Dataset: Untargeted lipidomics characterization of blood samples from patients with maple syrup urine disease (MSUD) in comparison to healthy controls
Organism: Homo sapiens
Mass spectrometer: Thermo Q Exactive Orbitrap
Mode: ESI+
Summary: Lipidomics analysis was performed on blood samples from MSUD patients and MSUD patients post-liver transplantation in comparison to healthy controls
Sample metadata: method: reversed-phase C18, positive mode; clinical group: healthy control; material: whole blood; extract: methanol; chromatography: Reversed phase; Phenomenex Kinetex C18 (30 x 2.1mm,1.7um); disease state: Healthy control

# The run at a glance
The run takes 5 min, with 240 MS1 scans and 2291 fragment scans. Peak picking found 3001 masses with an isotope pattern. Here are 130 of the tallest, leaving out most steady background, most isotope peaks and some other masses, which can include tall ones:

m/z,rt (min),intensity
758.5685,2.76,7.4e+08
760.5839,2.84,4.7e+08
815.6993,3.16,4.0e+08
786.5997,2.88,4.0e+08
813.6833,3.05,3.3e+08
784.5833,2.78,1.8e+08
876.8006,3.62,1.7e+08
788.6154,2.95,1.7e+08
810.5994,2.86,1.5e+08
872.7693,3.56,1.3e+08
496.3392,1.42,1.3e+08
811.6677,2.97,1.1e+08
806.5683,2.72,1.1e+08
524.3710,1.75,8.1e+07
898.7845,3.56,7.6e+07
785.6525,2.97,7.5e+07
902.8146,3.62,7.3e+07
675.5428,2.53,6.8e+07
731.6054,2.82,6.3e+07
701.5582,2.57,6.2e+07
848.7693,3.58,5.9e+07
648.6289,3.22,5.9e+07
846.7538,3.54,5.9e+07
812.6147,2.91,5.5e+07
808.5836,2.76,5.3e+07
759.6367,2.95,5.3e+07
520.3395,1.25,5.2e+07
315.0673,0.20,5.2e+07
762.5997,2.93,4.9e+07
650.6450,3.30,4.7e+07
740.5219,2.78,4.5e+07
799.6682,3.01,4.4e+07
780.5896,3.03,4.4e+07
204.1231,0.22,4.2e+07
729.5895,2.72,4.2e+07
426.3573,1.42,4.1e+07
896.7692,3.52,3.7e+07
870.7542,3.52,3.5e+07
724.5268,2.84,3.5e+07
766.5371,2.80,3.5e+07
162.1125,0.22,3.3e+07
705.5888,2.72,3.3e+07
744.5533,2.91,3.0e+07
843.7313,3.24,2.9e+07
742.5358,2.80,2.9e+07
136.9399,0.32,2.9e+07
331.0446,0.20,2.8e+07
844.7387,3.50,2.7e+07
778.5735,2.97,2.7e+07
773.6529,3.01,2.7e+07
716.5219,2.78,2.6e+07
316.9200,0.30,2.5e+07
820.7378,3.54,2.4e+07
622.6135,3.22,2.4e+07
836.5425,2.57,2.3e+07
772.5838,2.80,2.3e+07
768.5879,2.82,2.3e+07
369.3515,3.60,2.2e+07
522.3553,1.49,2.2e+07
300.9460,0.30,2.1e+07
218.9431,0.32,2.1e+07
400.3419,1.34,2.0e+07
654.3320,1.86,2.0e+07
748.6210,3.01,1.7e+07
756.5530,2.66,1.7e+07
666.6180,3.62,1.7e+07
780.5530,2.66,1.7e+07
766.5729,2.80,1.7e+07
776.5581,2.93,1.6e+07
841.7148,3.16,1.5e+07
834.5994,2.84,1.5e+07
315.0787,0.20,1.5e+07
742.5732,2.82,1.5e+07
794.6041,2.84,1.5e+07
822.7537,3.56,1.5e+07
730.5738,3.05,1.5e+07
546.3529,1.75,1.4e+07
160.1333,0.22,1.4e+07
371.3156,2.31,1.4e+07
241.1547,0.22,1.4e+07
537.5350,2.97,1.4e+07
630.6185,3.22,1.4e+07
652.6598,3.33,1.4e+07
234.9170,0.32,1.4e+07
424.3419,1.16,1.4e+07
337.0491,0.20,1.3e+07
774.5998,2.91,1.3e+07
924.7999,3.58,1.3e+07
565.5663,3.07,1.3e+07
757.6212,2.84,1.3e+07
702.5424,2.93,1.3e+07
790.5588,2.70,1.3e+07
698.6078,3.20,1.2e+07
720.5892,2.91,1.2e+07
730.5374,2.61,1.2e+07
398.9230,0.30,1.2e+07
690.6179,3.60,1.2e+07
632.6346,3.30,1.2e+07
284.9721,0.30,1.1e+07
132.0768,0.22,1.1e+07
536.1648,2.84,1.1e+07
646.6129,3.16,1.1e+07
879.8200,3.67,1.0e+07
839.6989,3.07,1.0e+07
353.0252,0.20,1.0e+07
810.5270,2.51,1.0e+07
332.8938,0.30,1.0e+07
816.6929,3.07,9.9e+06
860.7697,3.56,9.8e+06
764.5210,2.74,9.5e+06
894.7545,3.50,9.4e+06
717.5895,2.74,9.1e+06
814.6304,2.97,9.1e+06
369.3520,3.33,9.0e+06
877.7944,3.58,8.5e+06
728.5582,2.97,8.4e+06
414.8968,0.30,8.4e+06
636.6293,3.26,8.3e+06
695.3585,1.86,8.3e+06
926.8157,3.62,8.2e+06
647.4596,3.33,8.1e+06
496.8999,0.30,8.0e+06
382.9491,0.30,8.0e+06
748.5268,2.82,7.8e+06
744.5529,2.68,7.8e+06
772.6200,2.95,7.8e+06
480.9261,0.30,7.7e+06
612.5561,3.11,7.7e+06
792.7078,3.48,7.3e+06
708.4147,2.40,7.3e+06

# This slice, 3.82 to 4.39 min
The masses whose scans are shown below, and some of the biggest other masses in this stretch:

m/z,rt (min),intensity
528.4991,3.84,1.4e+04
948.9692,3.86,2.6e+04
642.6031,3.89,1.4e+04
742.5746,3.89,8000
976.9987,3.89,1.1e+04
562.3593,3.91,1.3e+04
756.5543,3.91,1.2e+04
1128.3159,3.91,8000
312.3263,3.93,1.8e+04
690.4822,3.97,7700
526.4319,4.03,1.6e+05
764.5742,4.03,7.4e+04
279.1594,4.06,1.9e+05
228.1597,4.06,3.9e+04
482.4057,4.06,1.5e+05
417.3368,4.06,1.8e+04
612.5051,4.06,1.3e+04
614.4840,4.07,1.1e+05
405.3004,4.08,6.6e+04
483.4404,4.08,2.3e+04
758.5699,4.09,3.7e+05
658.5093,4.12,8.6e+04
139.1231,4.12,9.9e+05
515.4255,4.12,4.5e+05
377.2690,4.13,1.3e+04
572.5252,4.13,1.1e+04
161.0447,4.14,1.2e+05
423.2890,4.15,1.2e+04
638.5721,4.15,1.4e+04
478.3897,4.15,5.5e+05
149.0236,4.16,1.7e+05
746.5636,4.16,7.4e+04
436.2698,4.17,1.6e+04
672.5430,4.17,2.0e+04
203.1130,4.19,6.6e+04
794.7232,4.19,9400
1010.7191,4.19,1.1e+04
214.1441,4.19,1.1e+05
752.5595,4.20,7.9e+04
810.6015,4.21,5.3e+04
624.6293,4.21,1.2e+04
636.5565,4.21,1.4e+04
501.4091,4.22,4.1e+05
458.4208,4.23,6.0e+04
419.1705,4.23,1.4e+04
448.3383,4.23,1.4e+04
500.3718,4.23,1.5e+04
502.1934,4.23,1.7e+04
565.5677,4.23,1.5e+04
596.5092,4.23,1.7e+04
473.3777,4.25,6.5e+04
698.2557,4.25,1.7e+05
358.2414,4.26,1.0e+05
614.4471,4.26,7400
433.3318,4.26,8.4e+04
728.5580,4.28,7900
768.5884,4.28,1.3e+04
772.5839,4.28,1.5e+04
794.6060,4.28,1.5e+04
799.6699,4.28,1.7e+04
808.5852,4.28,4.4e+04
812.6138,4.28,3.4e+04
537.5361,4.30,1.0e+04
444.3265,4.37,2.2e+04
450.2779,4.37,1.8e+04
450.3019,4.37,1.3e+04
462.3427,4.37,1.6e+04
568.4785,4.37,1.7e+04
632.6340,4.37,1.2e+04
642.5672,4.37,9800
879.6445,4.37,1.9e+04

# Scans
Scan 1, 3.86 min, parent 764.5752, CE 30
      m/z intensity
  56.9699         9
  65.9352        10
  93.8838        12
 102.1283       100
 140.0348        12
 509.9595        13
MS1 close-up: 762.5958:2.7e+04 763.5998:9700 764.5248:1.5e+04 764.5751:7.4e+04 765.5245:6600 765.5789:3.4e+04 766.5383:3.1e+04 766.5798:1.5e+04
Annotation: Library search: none. No formula scored well.

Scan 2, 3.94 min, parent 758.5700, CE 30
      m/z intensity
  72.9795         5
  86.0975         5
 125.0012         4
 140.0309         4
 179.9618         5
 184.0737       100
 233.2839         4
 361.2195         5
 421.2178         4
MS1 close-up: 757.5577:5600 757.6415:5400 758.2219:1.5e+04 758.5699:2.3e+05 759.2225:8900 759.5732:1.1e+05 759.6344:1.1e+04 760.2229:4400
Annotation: [M+H]+ of PC 34:2, C42H80NO8P (rule-based lipid annotation). Sum composition; the individual chains are not resolved.
Peak assignments: m/z 361.2195 C25H29O2+; m/z 184.0737 C5H15NO4P+; m/z 86.0975 C5H12N+

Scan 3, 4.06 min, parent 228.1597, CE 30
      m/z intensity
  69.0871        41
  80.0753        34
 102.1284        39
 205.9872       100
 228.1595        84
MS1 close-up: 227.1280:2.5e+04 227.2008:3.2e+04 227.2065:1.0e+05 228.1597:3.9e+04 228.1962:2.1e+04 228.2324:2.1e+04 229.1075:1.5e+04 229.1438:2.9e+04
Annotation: Ion formula probably C12H22NO3+. The spectrum may be mixed.

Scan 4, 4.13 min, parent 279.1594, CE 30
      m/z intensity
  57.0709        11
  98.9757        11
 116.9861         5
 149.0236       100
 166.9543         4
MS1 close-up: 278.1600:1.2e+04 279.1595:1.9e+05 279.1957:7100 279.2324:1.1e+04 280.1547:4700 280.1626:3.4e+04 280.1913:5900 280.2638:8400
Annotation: Ion C16H23O4+, likely [M+H]+ of C16H22O4; structure open. Confidence 0.98. Likely class: Benzene and substituted derivatives.
Peak assignments: m/z 149.0236 C8H5O3+; m/z 57.0709 C4H9+

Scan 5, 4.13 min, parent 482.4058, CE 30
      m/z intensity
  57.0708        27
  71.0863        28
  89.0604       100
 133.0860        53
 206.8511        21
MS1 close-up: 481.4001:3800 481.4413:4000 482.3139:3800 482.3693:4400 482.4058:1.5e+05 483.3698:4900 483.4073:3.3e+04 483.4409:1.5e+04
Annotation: Ion C25H56NO7+, likely [M+NH4]+ of C25H52O7; structure open. Confidence 0.92. Likely class: Organooxygen compounds. This scan alone may not settle the call.
Peak assignments: m/z 71.0863 C5H11+; m/z 57.0708 C4H9+
Structure candidates for C25H52O7 [M+NH4]+, most likely first: CCCCCCCCCCCCCOCCOCCOCCOCCOCCOCCO, p=0.43; something else, p=0.57

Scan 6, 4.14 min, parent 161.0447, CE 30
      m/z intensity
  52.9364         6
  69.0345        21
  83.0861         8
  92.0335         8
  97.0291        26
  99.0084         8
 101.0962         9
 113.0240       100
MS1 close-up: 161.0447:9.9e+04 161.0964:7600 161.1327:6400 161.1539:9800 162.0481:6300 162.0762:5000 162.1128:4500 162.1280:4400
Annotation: Ion formula probably C6H9O5+. Confidence 0.88.
Peak assignments: m/z 113.0240 C5H5O3+; m/z 99.0084 C4H3O3+; m/z 97.0291 C5H5O2+; m/z 69.0345 C4H5O+
Structure candidates for C6H8O5 [M+H]+, most likely first: 2-(1,2-dihydroxyethyl)-4-hydroxy-2H-furan-5-one, O=C1OC(C(O)CO)C=C1O, p=0.13; 2-[(1S)-1,2-dihydroxyethyl]-3-hydroxy-2H-furan-5-one, O=C1C=C(O)C(C(O)CO)O1, p=0.05; something else, p=0.82

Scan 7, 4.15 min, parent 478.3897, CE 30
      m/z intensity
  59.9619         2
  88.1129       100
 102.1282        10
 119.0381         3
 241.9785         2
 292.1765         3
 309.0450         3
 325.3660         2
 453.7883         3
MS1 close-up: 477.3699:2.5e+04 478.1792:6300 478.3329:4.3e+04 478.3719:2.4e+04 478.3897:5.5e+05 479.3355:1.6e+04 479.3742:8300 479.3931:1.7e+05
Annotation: Ion formula probably C29H52NO4+. Confidence 0.86. Likely class: Steroids and steroid derivatives. This scan alone may not settle the call.
Peak assignments: m/z 102.1282 C6H16N+; m/z 88.1129 C5H14N+

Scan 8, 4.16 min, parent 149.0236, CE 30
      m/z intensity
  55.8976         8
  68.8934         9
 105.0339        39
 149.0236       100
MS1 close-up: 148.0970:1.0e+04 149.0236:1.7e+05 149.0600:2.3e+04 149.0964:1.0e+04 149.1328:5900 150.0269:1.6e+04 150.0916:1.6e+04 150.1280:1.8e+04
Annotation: Ion formula probably C8H5O3+. May be an in-source fragment. Confidence 0.81.
Peak assignments: m/z 149.0236 precursor; m/z 105.0339 C7H5O+

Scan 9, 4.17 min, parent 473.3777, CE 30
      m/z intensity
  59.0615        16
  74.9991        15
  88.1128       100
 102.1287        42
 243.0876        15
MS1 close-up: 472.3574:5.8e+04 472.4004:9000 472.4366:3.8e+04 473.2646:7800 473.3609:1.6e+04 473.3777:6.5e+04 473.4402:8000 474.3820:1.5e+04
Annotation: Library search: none. No formula scored well.

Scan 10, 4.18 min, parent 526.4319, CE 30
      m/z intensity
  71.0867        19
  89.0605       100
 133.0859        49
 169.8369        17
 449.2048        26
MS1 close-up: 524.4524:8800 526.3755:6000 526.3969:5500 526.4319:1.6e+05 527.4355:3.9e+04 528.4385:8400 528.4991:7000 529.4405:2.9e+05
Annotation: Ion formula probably C27H60NO8+. Confidence 0.53.
Peak assignments: m/z 71.0867 C5H11+
Structure candidates for C27H56O8 [M+NH4]+, most likely first: CCCCCCCCCCCCCOCCOCCOCCOCCOCCOCCOCCO, p=0.12; CCCCCCCCOCCOCCOCCOCCOCCOCCOCCOCC(C)CC, p=0.03; something else, p=0.85

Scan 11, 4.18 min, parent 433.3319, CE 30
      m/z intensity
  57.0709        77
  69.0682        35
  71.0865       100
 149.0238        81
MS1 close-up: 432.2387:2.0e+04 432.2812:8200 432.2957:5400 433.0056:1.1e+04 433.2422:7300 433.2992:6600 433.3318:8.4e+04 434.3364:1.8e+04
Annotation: Ion C27H45O4+, likely [M+H]+ of C27H44O4; structure open. Confidence 0.86. Likely class: Benzene and substituted derivatives.
Peak assignments: m/z 149.0238 C8H5O3+; m/z 71.0865 C5H11+; m/z 57.0709 C4H9+
Structure candidates for C27H44O4 [M+H]+, most likely first: CC(C)CCCCCCCOC(=O)c1ccccc1C(=O)OCCCCCCC(C)C, p=0.13; 2-O-decyl 1-O-nonyl benzene-1,2-dicarboxylate, CCCCCCCCCCOC(=O)c1ccccc1C(=O)OCCCCCCCCC, p=0.05; CC(C)CCCCCCCCOC(=O)c1ccccc1C(=O)OCCCCCC(C)C, p=0.05; something else, p=0.77

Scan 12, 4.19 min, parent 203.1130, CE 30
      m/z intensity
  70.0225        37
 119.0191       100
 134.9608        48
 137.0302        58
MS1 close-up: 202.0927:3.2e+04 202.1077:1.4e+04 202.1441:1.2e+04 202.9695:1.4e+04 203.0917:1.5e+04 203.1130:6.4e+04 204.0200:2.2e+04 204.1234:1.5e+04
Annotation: Reads as magnesium adduct ion (MgC8H19O4+). This scan alone may not settle the call. Confidence 0.78.

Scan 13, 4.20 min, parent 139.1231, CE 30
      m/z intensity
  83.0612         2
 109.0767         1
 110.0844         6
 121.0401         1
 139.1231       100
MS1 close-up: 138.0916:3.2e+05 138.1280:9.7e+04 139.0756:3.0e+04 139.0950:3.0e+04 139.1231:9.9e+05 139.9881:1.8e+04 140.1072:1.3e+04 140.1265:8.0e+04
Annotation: Ion C8H15N2+, likely [M+H]+ of C8H14N2; structure open. Confidence 0.81.
Peak assignments: m/z 139.1231 precursor; m/z 109.0767 C6H9N2+; m/z 83.0612 C4H7N2+

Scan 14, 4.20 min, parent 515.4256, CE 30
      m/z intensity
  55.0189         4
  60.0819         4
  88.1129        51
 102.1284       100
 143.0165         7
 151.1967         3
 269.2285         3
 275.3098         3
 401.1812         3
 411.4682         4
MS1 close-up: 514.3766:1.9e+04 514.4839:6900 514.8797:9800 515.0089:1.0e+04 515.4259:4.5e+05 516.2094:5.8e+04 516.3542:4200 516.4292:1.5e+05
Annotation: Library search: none. No formula scored well.

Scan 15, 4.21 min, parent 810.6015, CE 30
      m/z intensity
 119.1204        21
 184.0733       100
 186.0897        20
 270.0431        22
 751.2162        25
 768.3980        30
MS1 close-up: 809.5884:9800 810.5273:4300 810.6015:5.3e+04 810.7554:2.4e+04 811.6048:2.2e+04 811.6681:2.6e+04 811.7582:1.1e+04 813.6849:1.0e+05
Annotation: Ion C46H85NO8P+, likely [M+H]+ of C46H84NO8P; structure open. Confidence 0.80. Likely class: Glycerophospholipids.
Peak assignments: m/z 186.0897 C5H17NO4P+

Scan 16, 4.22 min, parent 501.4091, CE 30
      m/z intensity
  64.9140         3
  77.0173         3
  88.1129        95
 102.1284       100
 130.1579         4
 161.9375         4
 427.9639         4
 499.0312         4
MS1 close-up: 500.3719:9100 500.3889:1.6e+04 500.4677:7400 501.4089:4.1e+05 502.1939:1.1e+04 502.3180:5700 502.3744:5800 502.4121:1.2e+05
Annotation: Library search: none. Candidate ion formulas, none certain: C28H57N2O3S+ 0.18.

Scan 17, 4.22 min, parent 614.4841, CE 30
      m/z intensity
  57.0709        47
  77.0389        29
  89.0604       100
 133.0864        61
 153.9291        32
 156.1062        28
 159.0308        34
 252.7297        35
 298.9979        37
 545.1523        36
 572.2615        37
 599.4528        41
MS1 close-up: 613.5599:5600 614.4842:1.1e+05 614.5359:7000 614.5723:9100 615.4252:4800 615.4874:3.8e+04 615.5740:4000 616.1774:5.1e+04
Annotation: Ion formula probably C31H68NO10+.

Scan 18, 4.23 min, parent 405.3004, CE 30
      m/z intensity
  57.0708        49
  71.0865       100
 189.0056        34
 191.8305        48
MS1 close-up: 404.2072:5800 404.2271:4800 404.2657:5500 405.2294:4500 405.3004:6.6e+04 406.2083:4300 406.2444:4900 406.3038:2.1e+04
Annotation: Ion formula probably C25H41O4+. Confidence 0.74.
Peak assignments: m/z 71.0865 C5H11+; m/z 57.0708 C4H9+
Structure candidates for C25H40O4 [M+H]+, most likely first: CC(C)CCCCCCOC(=O)c1ccccc1C(=O)OCCCCCC(C)C, p=0.22; something else, p=0.78

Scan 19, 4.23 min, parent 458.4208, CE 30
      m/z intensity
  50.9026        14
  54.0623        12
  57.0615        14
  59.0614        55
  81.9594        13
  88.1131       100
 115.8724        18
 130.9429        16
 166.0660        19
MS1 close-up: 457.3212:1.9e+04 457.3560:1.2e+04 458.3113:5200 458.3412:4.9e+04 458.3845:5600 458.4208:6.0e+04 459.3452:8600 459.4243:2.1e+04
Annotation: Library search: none. No formula scored well. The spectrum may be mixed.

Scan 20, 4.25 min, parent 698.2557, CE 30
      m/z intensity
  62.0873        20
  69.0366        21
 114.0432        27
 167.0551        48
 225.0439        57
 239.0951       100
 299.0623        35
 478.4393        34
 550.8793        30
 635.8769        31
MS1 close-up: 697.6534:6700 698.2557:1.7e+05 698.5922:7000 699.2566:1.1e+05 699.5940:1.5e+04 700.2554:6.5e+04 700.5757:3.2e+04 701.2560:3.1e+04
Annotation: Reads as siloxane background ion. Confidence 0.95.

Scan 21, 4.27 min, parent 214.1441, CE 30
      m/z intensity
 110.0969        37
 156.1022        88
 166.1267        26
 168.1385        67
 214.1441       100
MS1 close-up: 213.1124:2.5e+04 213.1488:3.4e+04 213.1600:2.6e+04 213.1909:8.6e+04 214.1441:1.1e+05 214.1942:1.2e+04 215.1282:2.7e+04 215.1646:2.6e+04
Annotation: Ion C11H20NO3+, likely [M+H]+ of C11H19NO3; structure open. Confidence 0.78.
Peak assignments: m/z 214.1441 precursor; m/z 168.1385 C10H18NO+; m/z 156.1022 C8H14NO2+; m/z 110.0969 C7H12N+
Structure candidates for C11H19NO3 [M+H]+, most likely first: 2-[2-(2-oxopropyl)pyrrolidin-1-yl]butanoic acid, CCC(C(=O)O)N1CCCC1CC(C)=O, p=0.06; 1-(oxetan-3-ylmethyl)azepane-2-carboxylic acid, O=C(O)C1CCCCCN1CC1COC1, p=0.04; something else, p=0.90

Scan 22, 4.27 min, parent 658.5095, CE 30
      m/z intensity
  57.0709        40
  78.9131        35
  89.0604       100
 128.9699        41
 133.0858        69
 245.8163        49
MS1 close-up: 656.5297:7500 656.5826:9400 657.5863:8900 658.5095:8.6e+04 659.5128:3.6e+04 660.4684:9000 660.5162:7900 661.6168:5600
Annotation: Ion C33H72NO11+, likely [M+NH4]+ of C33H68O11; structure open. Confidence 0.72.
Peak assignments: m/z 133.0858 C6H13O3+; m/z 89.0604 C4H9O2+; m/z 57.0709 C4H9+
Structure candidates for C33H68O11 [M+NH4]+, most likely first: C13-Alcohol-10-ethoxylate, CCCCCCCCCCCCCOCCOCCOCCOCCOCCOCCOCCOCCOCCOCCO, p=0.22; CCCCCCCOCCOCCOCCOCCOCCOCCOCCOCCOCCOCCOCCCCCC, p=0.04; CCCCCCCOCCOCCOCCOCCOCC(O)COCCOCCOCCOCCOCCCCCCC, p=0.04; something else, p=0.70

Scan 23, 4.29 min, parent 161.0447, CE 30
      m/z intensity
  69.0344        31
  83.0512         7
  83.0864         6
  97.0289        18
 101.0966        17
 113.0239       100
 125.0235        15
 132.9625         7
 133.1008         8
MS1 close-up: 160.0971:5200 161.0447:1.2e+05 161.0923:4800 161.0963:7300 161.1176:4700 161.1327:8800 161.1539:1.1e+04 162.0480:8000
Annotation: Ion formula probably C6H9O5+. Confidence 0.88.
Peak assignments: m/z 125.0235 C6H5O3+; m/z 113.0239 C5H5O3+; m/z 97.0289 C5H5O2+; m/z 69.0344 C4H5O+
Structure candidates for C6H8O5 [M+H]+, most likely first: 2-(1,2-dihydroxyethyl)-4-hydroxy-2H-furan-5-one, O=C1OC(C(O)CO)C=C1O, p=0.13; 2-[(1S)-1,2-dihydroxyethyl]-3-hydroxy-2H-furan-5-one, O=C1C=C(O)C(C(O)CO)O1, p=0.05; something else, p=0.82

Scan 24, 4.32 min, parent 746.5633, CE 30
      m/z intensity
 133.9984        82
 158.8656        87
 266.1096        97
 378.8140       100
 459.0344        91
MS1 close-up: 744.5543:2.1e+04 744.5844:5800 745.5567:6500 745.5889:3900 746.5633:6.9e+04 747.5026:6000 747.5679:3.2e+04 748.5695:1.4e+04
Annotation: Ion formula probably C37H80NO13+. This scan alone may not settle the call. Much of the strong signal is not assigned to this ion.

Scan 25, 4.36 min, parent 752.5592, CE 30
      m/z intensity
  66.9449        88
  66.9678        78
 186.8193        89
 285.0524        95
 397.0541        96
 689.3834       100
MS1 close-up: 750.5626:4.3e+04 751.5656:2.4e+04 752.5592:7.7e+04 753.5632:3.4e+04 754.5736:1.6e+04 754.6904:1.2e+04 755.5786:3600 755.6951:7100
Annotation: Ion formula probably C43H79NO7P+. Much of the strong signal is not assigned to this ion.

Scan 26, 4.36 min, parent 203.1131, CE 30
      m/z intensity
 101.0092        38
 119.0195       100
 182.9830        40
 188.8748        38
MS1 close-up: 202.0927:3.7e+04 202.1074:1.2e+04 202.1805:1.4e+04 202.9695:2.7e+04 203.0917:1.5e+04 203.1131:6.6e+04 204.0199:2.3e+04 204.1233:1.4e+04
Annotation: Reads as magnesium adduct ion (MgC8H19O4+). This scan alone may not settle the call. Confidence 0.78. The spectrum may be mixed.

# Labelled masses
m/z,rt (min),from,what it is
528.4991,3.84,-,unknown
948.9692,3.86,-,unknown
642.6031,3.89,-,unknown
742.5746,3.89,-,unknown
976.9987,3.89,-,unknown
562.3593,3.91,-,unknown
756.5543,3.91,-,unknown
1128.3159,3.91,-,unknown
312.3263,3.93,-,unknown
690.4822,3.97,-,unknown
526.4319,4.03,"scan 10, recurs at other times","tentatively C27H60NO8+ (perhaps background, or a peak's tail)"
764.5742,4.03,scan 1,unknown
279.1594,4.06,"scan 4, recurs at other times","probably C16H22O4 [M+H]+ (perhaps background, or a peak's tail)"
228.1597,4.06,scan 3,tentatively C12H22NO3+ (the spectrum may be mixed)
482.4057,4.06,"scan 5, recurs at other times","probably C25H52O7 [M+NH4]+ (perhaps background, or a peak's tail)"
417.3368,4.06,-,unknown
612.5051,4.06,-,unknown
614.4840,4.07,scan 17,tentatively C31H68NO10+
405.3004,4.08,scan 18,tentatively C25H41O4+
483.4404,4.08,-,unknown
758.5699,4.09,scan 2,"PC 34:2, C42H80NO8P [M+H]+"
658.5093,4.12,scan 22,probably C33H68O11 [M+NH4]+
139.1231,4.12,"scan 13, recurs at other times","probably C8H14N2 [M+H]+ (perhaps background, or a peak's tail)"
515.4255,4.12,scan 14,unknown
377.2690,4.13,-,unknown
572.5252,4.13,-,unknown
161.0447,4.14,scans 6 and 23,tentatively C6H9O5+
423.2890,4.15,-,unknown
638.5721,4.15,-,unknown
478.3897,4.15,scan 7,tentatively C29H52NO4+
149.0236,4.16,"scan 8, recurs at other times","tentatively C8H5O3+ (perhaps background, or a peak's tail)"
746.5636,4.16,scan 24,tentatively C37H80NO13+ (the spectrum may be mixed)
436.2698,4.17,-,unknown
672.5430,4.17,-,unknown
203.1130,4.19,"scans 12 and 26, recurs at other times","probably a magnesium adduct ion (perhaps background, or a peak's tail)"
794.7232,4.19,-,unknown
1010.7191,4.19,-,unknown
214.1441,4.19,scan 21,probably C11H19NO3 [M+H]+
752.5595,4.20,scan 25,tentatively C43H79NO7P+ (the spectrum may be mixed)
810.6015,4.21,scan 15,probably C46H84NO8P [M+H]+
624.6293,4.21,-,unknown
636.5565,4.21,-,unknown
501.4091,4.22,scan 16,unknown
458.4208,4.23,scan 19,unknown
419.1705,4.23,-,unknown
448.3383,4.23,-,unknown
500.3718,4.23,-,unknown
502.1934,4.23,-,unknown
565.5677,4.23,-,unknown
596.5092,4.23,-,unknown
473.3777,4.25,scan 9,unknown
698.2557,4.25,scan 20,probably a siloxane background ion
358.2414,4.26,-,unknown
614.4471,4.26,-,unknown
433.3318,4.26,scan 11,probably C27H44O4 [M+H]+
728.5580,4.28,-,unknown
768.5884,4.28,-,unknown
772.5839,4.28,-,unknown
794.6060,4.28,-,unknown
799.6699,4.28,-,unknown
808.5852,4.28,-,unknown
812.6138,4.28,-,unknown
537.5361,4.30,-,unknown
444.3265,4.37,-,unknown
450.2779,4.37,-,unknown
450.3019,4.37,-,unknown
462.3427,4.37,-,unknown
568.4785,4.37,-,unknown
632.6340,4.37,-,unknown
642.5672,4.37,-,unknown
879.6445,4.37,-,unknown